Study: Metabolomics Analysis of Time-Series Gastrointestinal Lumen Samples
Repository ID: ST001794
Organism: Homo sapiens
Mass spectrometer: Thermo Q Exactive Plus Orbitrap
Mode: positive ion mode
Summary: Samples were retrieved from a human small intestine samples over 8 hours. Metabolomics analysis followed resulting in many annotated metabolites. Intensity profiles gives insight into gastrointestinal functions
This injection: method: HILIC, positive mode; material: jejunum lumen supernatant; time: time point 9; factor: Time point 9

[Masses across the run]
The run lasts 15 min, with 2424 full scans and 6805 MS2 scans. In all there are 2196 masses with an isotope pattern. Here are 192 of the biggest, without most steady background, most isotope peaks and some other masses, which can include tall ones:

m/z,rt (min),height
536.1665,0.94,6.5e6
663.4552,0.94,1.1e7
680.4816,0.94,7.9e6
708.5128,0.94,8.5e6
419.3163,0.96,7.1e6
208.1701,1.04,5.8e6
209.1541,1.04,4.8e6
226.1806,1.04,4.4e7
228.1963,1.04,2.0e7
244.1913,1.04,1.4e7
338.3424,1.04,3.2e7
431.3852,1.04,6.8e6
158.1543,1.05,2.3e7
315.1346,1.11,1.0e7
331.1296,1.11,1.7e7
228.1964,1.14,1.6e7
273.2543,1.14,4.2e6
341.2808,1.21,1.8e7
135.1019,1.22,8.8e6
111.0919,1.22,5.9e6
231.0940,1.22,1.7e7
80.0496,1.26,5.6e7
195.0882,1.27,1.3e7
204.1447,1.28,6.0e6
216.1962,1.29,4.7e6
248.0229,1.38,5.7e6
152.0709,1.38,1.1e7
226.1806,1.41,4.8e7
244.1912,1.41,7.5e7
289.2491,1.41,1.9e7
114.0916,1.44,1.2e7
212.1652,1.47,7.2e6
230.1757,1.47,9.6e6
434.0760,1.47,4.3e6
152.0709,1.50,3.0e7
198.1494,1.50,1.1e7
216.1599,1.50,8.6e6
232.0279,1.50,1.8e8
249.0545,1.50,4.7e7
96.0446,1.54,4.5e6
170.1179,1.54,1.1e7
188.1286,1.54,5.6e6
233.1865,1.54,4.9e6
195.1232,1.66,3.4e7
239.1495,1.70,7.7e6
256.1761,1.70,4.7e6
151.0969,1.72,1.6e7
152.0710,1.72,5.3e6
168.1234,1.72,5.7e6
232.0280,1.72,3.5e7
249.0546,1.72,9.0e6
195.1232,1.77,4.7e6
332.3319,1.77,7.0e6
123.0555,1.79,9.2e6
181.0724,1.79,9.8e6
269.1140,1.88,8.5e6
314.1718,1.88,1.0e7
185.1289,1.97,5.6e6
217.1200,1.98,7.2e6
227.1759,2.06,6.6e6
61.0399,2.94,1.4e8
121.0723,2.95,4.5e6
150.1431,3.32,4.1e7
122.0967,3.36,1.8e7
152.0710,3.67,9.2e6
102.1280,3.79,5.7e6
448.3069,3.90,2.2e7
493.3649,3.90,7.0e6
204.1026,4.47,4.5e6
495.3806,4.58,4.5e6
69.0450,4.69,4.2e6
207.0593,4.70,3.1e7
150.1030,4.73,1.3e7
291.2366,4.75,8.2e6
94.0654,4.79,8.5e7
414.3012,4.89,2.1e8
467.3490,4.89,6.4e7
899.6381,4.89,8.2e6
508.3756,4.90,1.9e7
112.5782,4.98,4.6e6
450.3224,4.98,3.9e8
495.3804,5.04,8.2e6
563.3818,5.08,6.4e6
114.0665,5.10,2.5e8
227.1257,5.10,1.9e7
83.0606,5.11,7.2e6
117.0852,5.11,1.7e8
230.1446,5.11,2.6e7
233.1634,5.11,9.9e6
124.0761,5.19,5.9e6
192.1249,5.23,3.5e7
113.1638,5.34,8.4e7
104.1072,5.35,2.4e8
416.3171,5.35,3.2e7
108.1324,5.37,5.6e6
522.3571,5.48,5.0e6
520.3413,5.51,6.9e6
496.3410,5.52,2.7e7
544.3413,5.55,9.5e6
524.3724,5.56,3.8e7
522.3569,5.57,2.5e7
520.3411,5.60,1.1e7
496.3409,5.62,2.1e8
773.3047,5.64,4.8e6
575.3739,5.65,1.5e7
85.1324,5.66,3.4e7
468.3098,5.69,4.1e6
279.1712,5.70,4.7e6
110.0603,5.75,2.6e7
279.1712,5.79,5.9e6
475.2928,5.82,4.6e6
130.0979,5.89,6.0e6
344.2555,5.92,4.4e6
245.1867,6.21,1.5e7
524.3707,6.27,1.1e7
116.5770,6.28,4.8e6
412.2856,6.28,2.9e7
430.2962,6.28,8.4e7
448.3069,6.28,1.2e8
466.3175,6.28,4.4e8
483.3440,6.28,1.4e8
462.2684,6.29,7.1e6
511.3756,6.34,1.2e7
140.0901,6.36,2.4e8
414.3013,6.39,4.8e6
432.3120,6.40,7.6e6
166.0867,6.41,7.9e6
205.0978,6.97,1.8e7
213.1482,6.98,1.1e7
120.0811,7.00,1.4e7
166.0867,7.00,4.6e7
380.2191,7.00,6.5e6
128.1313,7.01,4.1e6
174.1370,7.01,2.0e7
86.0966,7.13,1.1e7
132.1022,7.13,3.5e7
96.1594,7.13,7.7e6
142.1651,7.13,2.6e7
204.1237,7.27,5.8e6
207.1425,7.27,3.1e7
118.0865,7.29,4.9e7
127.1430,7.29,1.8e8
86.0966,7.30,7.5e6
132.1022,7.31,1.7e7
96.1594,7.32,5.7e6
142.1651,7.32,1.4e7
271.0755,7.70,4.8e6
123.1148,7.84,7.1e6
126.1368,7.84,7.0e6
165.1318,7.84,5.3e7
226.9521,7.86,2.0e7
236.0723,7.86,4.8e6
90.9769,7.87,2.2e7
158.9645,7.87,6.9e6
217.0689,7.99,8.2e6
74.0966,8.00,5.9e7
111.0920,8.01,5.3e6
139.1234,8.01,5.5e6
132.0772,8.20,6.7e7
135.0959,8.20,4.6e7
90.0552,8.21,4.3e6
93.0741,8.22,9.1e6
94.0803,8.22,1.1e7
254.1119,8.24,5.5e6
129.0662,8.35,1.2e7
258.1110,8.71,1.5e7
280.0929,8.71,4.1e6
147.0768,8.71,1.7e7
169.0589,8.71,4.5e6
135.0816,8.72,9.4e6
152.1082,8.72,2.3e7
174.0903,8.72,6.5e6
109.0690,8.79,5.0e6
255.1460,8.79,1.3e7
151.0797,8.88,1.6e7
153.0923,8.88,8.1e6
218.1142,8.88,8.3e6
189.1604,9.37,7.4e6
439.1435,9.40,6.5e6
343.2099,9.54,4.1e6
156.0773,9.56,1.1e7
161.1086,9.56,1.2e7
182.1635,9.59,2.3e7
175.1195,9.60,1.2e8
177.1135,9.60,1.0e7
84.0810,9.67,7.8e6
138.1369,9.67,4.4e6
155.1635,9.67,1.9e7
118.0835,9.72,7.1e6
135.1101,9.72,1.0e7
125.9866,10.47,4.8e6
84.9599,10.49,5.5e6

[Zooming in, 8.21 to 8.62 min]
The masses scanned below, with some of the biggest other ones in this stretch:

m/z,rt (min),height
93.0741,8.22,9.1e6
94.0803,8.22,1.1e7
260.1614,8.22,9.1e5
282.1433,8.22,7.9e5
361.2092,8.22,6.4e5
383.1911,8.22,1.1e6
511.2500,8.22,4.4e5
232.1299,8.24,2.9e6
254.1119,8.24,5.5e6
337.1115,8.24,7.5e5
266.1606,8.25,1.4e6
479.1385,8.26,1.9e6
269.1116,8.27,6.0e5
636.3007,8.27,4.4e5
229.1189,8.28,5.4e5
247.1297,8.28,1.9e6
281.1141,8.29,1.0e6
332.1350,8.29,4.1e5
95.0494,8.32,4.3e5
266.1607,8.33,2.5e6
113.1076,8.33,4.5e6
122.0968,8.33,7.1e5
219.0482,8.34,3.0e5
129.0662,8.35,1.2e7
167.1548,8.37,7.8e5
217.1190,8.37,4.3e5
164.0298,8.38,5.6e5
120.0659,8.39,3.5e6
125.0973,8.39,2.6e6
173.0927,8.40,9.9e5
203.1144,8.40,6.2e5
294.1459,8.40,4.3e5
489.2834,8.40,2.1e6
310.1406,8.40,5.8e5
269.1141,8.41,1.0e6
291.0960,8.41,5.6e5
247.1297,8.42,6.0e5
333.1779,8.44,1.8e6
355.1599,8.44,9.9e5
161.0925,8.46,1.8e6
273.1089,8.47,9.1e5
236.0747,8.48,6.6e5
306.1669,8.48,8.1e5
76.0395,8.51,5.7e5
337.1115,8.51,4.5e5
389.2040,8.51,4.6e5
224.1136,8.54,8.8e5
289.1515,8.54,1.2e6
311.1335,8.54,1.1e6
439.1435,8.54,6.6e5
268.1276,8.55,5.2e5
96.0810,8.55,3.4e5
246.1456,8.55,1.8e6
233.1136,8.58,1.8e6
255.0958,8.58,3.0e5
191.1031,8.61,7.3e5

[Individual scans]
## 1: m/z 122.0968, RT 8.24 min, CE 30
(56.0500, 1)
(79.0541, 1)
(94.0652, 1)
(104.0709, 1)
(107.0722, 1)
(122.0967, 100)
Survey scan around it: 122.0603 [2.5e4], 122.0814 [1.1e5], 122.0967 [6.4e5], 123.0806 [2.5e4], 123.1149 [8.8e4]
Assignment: Ion C8H12N+, likely [M+H]+ of C8H11N; structure open.
Possible structures for C8H11N [M+H]+ (probability):
5-Ethyl-2-methylpyridine, CCc1ccc(C)nc1, p=24%
4-ethylaniline, CCc1ccc(N)cc1, p=8%
N-ethylaniline, CCNc1ccccc1, p=7%
other, p=61%
Peak formulas, by exact mass:
56.0500: C3H6N+
79.0541: C6H7+
94.0652: C6H8N+
122.0967: precursor

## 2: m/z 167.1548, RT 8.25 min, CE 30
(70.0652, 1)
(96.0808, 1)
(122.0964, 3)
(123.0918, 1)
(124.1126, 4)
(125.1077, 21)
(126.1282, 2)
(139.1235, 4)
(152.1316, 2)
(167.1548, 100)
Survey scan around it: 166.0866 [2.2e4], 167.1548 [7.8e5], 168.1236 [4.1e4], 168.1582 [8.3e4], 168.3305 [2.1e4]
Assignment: Composition C10H19N2+; not identified further.
Peak formulas, by exact mass:
70.0652: C4H8N+
122.0964: C8H12N+
124.1126: C8H14N+
125.1077: C7H13N2+
126.1282: C8H16N+
139.1235: C8H15N2+
167.1548: precursor

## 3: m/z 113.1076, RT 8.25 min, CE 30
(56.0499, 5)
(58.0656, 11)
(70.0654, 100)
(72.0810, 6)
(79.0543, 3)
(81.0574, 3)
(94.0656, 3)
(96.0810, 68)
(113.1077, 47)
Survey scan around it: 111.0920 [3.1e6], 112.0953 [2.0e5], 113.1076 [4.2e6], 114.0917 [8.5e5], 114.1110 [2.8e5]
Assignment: Composition C6H13N2+; not identified further.
Peak formulas, by exact mass:
56.0499: C3H6N+
58.0656: C3H8N+
70.0654: C4H8N+
72.0810: C4H10N+
96.0810: C6H10N+
113.1077: precursor

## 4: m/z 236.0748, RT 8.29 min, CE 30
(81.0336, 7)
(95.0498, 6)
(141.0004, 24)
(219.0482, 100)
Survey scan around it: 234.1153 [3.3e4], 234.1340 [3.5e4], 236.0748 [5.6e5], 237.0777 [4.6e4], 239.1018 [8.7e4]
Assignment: [M+NH4]+ of C12H10O2S: Diphenylsulfone, O=S(=O)(c1ccccc1)c1ccccc1. Class: Benzene and substituted derivatives.
Possible structures for C12H10O2S [M+NH4]+ (probability):
Diphenylsulfone, O=S(=O)(c1ccccc1)c1ccccc1, p=95%
other, p=5%
Peak formulas, by exact mass:
81.0336: C5H5O+
95.0498: C6H7O+
141.0004: C6H5O2S+ (*S(=O)(=O)c1ccccc1)
219.0482: C12H11O2S+

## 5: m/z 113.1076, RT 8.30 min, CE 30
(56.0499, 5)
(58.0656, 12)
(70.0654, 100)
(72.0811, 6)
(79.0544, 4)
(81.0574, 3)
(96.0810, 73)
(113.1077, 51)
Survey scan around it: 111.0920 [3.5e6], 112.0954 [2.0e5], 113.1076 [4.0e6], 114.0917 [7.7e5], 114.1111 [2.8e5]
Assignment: Composition C6H13N2+; not identified further.
Peak formulas, by exact mass:
56.0499: C3H6N+
58.0656: C3H8N+
70.0654: C4H8N+
72.0811: C4H10N+
96.0810: C6H10N+
113.1077: precursor

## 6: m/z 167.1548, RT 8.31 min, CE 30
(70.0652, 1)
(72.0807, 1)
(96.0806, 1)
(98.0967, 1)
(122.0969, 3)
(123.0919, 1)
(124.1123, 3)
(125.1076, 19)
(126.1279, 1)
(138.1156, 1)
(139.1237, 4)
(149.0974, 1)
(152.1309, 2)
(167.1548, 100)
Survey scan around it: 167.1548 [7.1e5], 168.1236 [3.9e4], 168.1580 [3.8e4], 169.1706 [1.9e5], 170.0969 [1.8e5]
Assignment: Composition C10H19N2+; not identified further.
Peak formulas, by exact mass:
122.0969: C8H12N+
123.0919: C7H11N2+
124.1123: C8H14N+
125.1076: C7H13N2+
126.1279: C8H16N+
139.1237: C8H15N2+
167.1548: precursor

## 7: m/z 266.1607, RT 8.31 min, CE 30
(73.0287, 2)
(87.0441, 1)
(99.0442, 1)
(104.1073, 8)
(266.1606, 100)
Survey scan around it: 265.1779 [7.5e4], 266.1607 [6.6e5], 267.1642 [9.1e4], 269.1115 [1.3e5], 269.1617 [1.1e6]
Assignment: Ion C11H24NO6+, likely [M]+ of C11H24NO6; structure open.
Possible structures for C11H24NO6 [M]+ (probability):
C[N+](C)(C)CCOC1OC(CO)C(O)C(O)C1O, p=46%
C[N+](C)(C)CCOCC1OC(O)C(O)C(O)C1O, p=9%
other, p=45%
Peak formulas, by exact mass:
73.0287: C3H5O2+
87.0441: C4H7O2+
99.0442: C5H7O2+
104.1073: C5H14NO+
266.1606: precursor

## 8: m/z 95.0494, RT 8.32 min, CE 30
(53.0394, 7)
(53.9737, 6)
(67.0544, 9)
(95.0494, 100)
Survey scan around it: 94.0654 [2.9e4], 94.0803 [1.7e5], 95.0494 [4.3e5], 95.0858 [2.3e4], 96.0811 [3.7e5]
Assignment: Composition C6H7O+; not identified further.
Possible structures (probability):
2-(2-methylidenecyclopropylidene)acetaldehyde, C=C1CC1=CC=O as [M+H]+, p=16%
3-methylpenta-1,2,4-trien-1-one, C=CC(C)=C=C=O as [M+H]+, p=16%
5-Methylfurfuryl alcohol, Cc1ccc(CO)o1 as [M+H-H2O]+, p=4%
other, p=64%
Peak formulas, by exact mass:
53.0394: C4H5+
67.0544: C5H7+
95.0494: precursor

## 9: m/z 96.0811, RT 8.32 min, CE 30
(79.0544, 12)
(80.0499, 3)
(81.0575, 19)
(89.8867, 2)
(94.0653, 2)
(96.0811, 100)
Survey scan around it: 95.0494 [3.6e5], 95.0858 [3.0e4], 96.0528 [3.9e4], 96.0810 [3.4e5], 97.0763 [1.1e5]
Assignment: Composition C6H10N+; not identified further.
Peak formulas, by exact mass:
79.0544: C6H7+
80.0499: C5H6N+
96.0811: precursor

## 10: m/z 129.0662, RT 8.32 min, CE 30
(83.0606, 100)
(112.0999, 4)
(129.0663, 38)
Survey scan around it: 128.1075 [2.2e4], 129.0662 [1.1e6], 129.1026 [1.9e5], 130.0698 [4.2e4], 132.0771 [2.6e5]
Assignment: Ion C5H9N2O2+, likely [M+H]+ of C5H8N2O2; structure open. Class: Carboxylic acids and derivatives.
Possible structures for C5H8N2O2 [M+H]+ (probability):
3-methyl-4,5-dihydro-1H-pyrazole-5-carboxylic acid, CC1=NNC(C(=O)O)C1, p=10%
2-Amino-4-cyanobutanoic acid, N#CCCC(N)C(=O)O, p=6%
2-methyl-4,5-dihydro-1H-imidazole-5-carboxylic acid, CC1=NCC(C(=O)O)N1, p=5%
1,4,5,6-tetrahydropyridazine-6-carboxylic acid, O=C(O)C1CCC=NN1, p=4%
other, p=75%
Peak formulas, by exact mass:
83.0606: C4H7N2+
129.0663: precursor

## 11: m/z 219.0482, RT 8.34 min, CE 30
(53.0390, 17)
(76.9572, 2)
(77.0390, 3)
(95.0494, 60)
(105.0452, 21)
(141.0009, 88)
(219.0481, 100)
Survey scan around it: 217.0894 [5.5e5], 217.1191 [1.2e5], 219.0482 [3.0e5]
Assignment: Ion C12H11O2S+, likely [M+H]+ of C12H10O2S; structure open. Class: Benzene and substituted derivatives.
Possible structures for C12H10O2S [M+H]+ (probability):
Diphenylsulfone, O=S(=O)(c1ccccc1)c1ccccc1, p=47%
other, p=53%
Peak formulas, by exact mass:
53.0390: C4H5+
95.0494: C6H7O+
141.0009: C6H5O2S+
219.0481: precursor

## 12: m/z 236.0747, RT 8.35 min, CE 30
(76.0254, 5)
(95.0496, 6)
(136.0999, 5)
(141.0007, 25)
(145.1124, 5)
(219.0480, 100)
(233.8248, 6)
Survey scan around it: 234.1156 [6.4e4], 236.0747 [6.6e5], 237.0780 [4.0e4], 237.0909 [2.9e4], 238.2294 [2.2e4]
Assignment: [M+NH4]+ of C12H10O2S: Diphenylsulfone, O=S(=O)(c1ccccc1)c1ccccc1. Class: Benzene and substituted derivatives.
Possible structures for C12H10O2S [M+NH4]+ (probability):
Diphenylsulfone, O=S(=O)(c1ccccc1)c1ccccc1, p=95%
other, p=5%
Peak formulas, by exact mass:
95.0496: C6H7O+
141.0007: C6H5O2S+ (*S(=O)(=O)c1ccccc1)
219.0480: C12H11O2S+

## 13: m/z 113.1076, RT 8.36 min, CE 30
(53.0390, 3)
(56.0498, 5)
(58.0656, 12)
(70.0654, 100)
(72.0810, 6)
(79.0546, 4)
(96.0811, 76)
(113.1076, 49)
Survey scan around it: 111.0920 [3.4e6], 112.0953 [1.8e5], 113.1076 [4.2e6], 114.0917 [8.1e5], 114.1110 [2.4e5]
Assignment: Composition C6H13N2+; not identified further.
Peak formulas, by exact mass:
56.0498: C3H6N+
58.0656: C3H8N+
70.0654: C4H8N+
72.0810: C4H10N+
96.0811: C6H10N+
113.1076: precursor

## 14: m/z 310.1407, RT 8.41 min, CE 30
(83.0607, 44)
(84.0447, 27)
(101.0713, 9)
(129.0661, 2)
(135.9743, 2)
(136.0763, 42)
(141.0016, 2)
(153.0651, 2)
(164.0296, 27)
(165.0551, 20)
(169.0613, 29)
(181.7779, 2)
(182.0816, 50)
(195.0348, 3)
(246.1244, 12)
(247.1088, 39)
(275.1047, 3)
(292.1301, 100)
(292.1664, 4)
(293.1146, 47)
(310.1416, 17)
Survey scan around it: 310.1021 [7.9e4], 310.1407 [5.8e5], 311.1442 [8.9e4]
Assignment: Likely Gln-Tyr, NC(=O)CCC(N)C(=O)NC(Cc1ccc(O)cc1)C(=O)O or a close isomer (C14H19N3O5, [M+H]+). Class: Carboxylic acids and derivatives.
Peak formulas, by exact mass:
83.0607: C4H7N2+
84.0447: C4H6NO+
101.0713: C4H9N2O+
136.0763: C8H10NO+
165.0551: C9H9O3+
169.0613: C7H9N2O3+
182.0816: C9H12NO3+
246.1244: C13H16N3O2+
247.1088: C13H15N2O3+
292.1301: C14H18N3O4+
293.1146: C14H17N2O5+
310.1416: precursor

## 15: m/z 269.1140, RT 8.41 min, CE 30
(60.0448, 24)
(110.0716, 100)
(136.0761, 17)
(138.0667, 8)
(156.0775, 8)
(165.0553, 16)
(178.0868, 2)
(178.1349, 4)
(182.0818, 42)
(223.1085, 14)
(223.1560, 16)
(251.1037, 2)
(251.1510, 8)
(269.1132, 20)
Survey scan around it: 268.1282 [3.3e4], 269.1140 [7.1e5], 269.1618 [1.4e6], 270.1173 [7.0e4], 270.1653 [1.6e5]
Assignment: [M+H]+ of C12H16N2O5; a weak lead is Ser-Tyr, NC(CO)C(=O)NC(Cc1ccc(O)cc1)C(=O)O or something close to it. The spectrum may be mixed.

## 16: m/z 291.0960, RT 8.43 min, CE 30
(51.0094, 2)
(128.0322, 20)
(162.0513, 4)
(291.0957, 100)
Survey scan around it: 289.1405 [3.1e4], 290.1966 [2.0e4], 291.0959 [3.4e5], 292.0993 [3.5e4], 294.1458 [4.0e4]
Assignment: Elutes with scan 15, and the two masses fit one molecule, C12H16N2O5, as [M+H]+ there and [M+Na]+ here. So this ion is probably C12H16N2NaO5+.
Peak formulas, by exact mass:
128.0322: C3H7NNaO3+
291.0957: precursor

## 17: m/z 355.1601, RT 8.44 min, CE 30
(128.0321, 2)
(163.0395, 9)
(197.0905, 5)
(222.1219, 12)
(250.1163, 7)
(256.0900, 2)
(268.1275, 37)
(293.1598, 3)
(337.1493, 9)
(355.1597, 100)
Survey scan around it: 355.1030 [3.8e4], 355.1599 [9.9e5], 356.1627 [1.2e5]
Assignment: Ion C13H24N4NaO6+, likely [M+Na]+ of C13H24N4O6; structure open. Class: Polypeptides.
Possible structures for C13H24N4O6 [M+Na]+ (probability):
CC(NC(=O)CNC(=O)C(N)C(C)C)C(=O)NC(CO)C(=O)O (in silico), p=13%
other, p=87%
Peak formulas, by exact mass:
128.0321: C3H7NNaO3+
163.0395: C9H7O3+
197.0905: C7H14N2NaO3+
222.1219: C9H17N3NaO2+
250.1163: C10H17N3NaO3+
268.1275: C10H19N3NaO4+
293.1598: C12H22N4NaO3+
337.1493: C13H22N4NaO5+
355.1597: precursor

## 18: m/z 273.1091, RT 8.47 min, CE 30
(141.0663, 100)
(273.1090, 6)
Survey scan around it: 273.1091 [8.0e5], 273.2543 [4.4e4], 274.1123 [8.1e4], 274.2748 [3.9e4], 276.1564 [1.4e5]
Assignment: Composition C11H17N2O6+; not identified further.
Peak formulas, by exact mass:
141.0663: C6H9N2O2+
273.1090: precursor

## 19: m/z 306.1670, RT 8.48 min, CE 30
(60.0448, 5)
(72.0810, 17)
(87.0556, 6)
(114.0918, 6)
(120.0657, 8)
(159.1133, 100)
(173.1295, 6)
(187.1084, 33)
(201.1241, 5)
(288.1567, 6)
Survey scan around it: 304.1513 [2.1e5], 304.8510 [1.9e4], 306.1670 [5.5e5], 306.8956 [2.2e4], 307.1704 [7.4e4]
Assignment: Ion C12H24N3O6+, likely [M+H]+ of C12H23N3O6; structure open. Class: Carboxylic acids and derivatives.
Possible structures for C12H23N3O6 [M+H]+ (probability):
Ser-Val-Thr, CC(C)C(NC(=O)C(N)CO)C(=O)NC(C(=O)O)C(C)O, p=25%
other, p=75%
Peak formulas, by exact mass:
60.0448: C2H6NO+
72.0810: C4H10N+
87.0556: C3H7N2O+
114.0918: C6H12NO+
120.0657: C4H10NO3+
159.1133: C7H15N2O2+
173.1295: C8H17N2O2+
187.1084: C8H15N2O3+
201.1241: C9H17N2O3+
288.1567: C12H22N3O5+

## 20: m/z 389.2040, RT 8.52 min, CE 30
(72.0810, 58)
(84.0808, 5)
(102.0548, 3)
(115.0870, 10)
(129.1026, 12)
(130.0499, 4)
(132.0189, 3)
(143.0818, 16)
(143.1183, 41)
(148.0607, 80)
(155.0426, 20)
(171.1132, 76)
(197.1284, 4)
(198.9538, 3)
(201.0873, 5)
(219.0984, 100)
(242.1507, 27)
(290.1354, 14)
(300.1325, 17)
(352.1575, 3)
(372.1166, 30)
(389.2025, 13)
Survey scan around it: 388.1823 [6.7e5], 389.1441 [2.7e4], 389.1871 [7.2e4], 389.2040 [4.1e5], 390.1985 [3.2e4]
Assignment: Ion C16H29N4O7+, likely [M+H]+ of C16H28N4O7; structure open. Class: Polypeptides.
Possible structures for C16H28N4O7 [M+H]+ (probability):
CC(NC(=O)C(C)NC(=O)C(N)C(C)C)C(=O)NC(CCC(=O)O)C(=O)O (in silico), p=20%
other, p=80%
Peak formulas, by exact mass:
72.0810: C4H10N+
84.0808: C5H10N+
115.0870: C5H11N2O+
129.1026: C6H13N2O+
130.0499: C5H8NO3+
143.0818: C6H11N2O2+
143.1183: C7H15N2O+
148.0607: C5H10NO4+
171.1132: C8H15N2O2+
201.0873: C8H13N2O4+
219.0984: C8H15N2O5+
242.1507: C11H20N3O3+
290.1354: C11H20N3O6+
300.1325: C13H20N2O6+•
389.2025: precursor

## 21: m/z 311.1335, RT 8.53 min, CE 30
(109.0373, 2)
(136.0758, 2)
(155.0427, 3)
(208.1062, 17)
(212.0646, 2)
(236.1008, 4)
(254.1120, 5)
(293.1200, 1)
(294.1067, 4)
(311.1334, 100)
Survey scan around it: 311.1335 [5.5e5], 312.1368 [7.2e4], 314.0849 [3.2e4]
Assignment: Ion C11H20N4NaO5+, likely [M+Na]+ of C11H20N4O5; structure open.
Possible structures for C11H20N4O5 [M+Na]+ (probability):
Val-Asn-Gly, CC(C)C(N)C(=O)NC(CC(N)=O)C(=O)NCC(=O)O, p=35%
other, p=65%
Peak formulas, by exact mass:
109.0373: C3H6N2NaO+
136.0758: C8H10NO+
155.0427: C4H8N2NaO3+
208.1062: C8H15N3NaO2+
212.0646: C6H11N3NaO4+
236.1008: C9H15N3NaO3+
254.1120: C9H17N3NaO4+
294.1067: C11H17N3NaO5+
311.1334: precursor

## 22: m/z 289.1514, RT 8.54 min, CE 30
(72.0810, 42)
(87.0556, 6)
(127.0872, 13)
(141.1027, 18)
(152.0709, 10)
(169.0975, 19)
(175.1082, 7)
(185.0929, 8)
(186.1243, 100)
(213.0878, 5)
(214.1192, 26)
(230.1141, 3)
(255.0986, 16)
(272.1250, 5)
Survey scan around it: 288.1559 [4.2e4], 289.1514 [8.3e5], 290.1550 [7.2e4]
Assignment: Comes out with scan 21, and together they fit one molecule, C11H20N4O5, as [M+Na]+ there and [M+H]+ here. That would make the ion C11H21N4O5+.
Possible structures for C11H20N4O5 [M+H]+ (probability):
Asn-Val-Gly, CC(C)C(NC(=O)C(N)CC(N)=O)C(=O)NCC(=O)O, p=18%
other, p=82%
Peak formulas, by exact mass:
72.0810: C4H10N+
87.0556: C3H7N2O+
127.0872: C6H11N2O+
141.1027: C7H13N2O+
152.0709: C8H10NO2+
169.0975: C8H13N2O2+
175.1082: C7H15N2O3+
185.0929: C8H13N2O3+
186.1243: C8H16N3O2+
213.0878: C9H13N2O4+
214.1192: C9H16N3O3+
272.1250: C11H18N3O5+

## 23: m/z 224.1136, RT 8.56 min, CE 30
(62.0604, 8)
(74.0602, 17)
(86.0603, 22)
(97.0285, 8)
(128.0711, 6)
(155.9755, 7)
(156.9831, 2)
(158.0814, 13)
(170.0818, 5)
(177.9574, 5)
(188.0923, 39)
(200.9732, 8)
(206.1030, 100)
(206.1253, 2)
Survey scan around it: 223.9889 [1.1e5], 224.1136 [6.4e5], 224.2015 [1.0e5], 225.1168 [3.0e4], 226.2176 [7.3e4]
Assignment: Level 3: related to the [M+H]+ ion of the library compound, CC(NC(C=O)C(O)C(O)C(O)CO)C(O)O, with -CH2O (-30.0106 Da). Formula C8H17NO6, [M+H]+. Treat the relationship as a lead only.
Peak formulas, by exact mass:
62.0604: C2H8NO+
74.0602: C3H8NO+
86.0603: C4H8NO+
97.0285: C5H5O2+
128.0711: C6H10NO2+
158.0814: C7H12NO3+
170.0818: C8H12NO3+
188.0923: C8H14NO4+
206.1030: C8H16NO5+

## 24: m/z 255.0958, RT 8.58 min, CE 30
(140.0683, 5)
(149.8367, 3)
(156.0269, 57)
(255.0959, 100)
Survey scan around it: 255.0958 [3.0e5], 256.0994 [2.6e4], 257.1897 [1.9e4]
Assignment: Composition C9H16N2NaO5+; not identified further. Class: Carboxylic acids and derivatives.
Possible structures for C9H16N2O5 [M+Na]+ (probability):
Aspartyl-Valine, CC(C)C(NC(=O)C(N)CC(=O)O)C(=O)O, p=13%
CC(C)C(=O)NCC(=O)NC(CO)C(=O)O (in silico), p=6%
other, p=81%
Peak formulas, by exact mass:
140.0683: C5H11NNaO2+
156.0269: C4H7NNaO4+
255.0959: precursor

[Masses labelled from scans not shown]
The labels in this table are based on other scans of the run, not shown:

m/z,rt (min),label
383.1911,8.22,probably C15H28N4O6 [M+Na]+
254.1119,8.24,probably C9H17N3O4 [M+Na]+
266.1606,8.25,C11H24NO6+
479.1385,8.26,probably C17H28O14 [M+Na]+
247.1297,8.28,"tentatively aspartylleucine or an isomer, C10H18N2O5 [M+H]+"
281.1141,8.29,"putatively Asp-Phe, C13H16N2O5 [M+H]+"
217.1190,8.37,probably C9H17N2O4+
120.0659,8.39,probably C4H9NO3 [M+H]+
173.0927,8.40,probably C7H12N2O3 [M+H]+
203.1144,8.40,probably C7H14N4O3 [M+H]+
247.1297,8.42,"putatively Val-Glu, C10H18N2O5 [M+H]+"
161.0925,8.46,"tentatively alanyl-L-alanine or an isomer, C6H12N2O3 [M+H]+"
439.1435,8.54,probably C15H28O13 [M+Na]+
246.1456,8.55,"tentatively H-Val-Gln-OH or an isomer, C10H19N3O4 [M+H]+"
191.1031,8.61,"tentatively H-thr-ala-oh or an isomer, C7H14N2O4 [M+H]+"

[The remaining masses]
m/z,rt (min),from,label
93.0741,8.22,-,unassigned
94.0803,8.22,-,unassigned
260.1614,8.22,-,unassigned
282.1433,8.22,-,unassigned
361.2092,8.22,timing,probably [M+H]+ of the molecule that gives 383.1911 (C15H28N4O6)
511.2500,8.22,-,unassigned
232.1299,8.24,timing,probably [M+H]+ of the molecule that gives 254.1119 (C9H17N3O4)
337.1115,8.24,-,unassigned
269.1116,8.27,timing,probably [M+Na]+ of the molecule that gives 247.1297 (tentatively aspartylleucine or an isomer)
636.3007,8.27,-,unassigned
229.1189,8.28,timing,probably [M+H-H2O]+ of the molecule that gives 247.1297 (tentatively aspartylleucine or an isomer)
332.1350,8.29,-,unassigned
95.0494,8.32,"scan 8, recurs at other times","C6H7O+ (perhaps background, or a peak's tail)"
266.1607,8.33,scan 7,probably C11H24NO6 [M]+
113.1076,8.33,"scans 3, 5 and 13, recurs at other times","C6H13N2+ (perhaps background, or a peak's tail)"
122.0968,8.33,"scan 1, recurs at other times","probably C8H11N [M+H]+ (perhaps background, or a peak's tail)"
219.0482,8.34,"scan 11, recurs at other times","probably C12H10O2S [M+H]+ (perhaps background, or a peak's tail)"
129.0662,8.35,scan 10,probably C5H8N2O2 [M+H]+
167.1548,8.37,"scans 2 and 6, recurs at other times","C10H19N2+ (perhaps background, or a peak's tail)"
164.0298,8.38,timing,probably [M+2Na-H]+ of the molecule that gives 120.0659 (C4H9NO3)
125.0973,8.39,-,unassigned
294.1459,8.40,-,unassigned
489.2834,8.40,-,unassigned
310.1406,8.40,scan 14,"likely Gln-Tyr or an isomer, C14H19N3O5 [M+H]+"
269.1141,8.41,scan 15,"tentatively Ser-Tyr or an isomer, C12H16N2O5 [M+H]+ (the spectrum may be mixed)"
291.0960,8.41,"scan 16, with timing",probably [M+Na]+ of the molecule that gives 269.1141 (tentatively Ser-Tyr or an isomer)
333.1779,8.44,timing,probably [M+H]+ of the molecule that gives 355.1599 (C13H24N4O6)
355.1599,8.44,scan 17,probably C13H24N4O6 [M+Na]+
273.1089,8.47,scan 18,C11H17N2O6+
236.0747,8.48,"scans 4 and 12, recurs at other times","Diphenylsulfone, C12H10O2S [M+NH4]+, usually a lab contaminant (perhaps background, or a peak's tail)"
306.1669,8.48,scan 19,probably C12H23N3O6 [M+H]+
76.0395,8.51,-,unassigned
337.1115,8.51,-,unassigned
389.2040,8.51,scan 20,probably C16H28N4O7 [M+H]+
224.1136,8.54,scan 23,probably C8H17NO6 [M+H]+
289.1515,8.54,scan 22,probably C11H20N4O5 [M+H]+
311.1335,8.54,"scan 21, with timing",probably [M+Na]+ of the molecule that gives 289.1515 (C11H20N4O5)
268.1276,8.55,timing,probably [M+Na]+ of the molecule that gives 246.1456 (tentatively H-Val-Gln-OH or an isomer)
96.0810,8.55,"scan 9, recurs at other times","C6H10N+ (perhaps background, or a peak's tail)"
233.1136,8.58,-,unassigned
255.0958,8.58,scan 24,C9H16N2NaO5+

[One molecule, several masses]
- At 8.22 min, 2 masses probably come from one molecule, C15H28N4O6: 383.1911 [M+Na]+ and 361.2092 [M+H]+.
- At 8.24 min, 2 masses probably come from one molecule, C9H17N3O4: 254.1119 [M+Na]+ and 232.1299 [M+H]+.
- At 8.28 min, 3 masses probably come from one molecule, tentatively aspartylleucine or an isomer (C10H18N2O5): 247.1297 [M+H]+, 269.1116 [M+Na]+ and 229.1189 [M+H-H2O]+.
- At 8.39 min, 2 masses probably come from one molecule, C4H9NO3: 120.0659 [M+H]+ and 164.0298 [M+2Na-H]+.
- At 8.41 min, 2 masses probably come from one molecule, tentatively Ser-Tyr or an isomer (C12H16N2O5): 269.1141 [M+H]+ and 291.0960 [M+Na]+.
- At 8.44 min, 2 masses probably come from one molecule, C13H24N4O6: 355.1599 [M+Na]+ and 333.1779 [M+H]+.
- At 8.54 min, 2 masses probably come from one molecule, C11H20N4O5: 289.1515 [M+H]+ and 311.1335 [M+Na]+.
- At 8.55 min, 2 masses probably come from one molecule, tentatively H-Val-Gln-OH or an isomer (C10H19N3O4): 246.1456 [M+H]+ and 268.1276 [M+Na]+.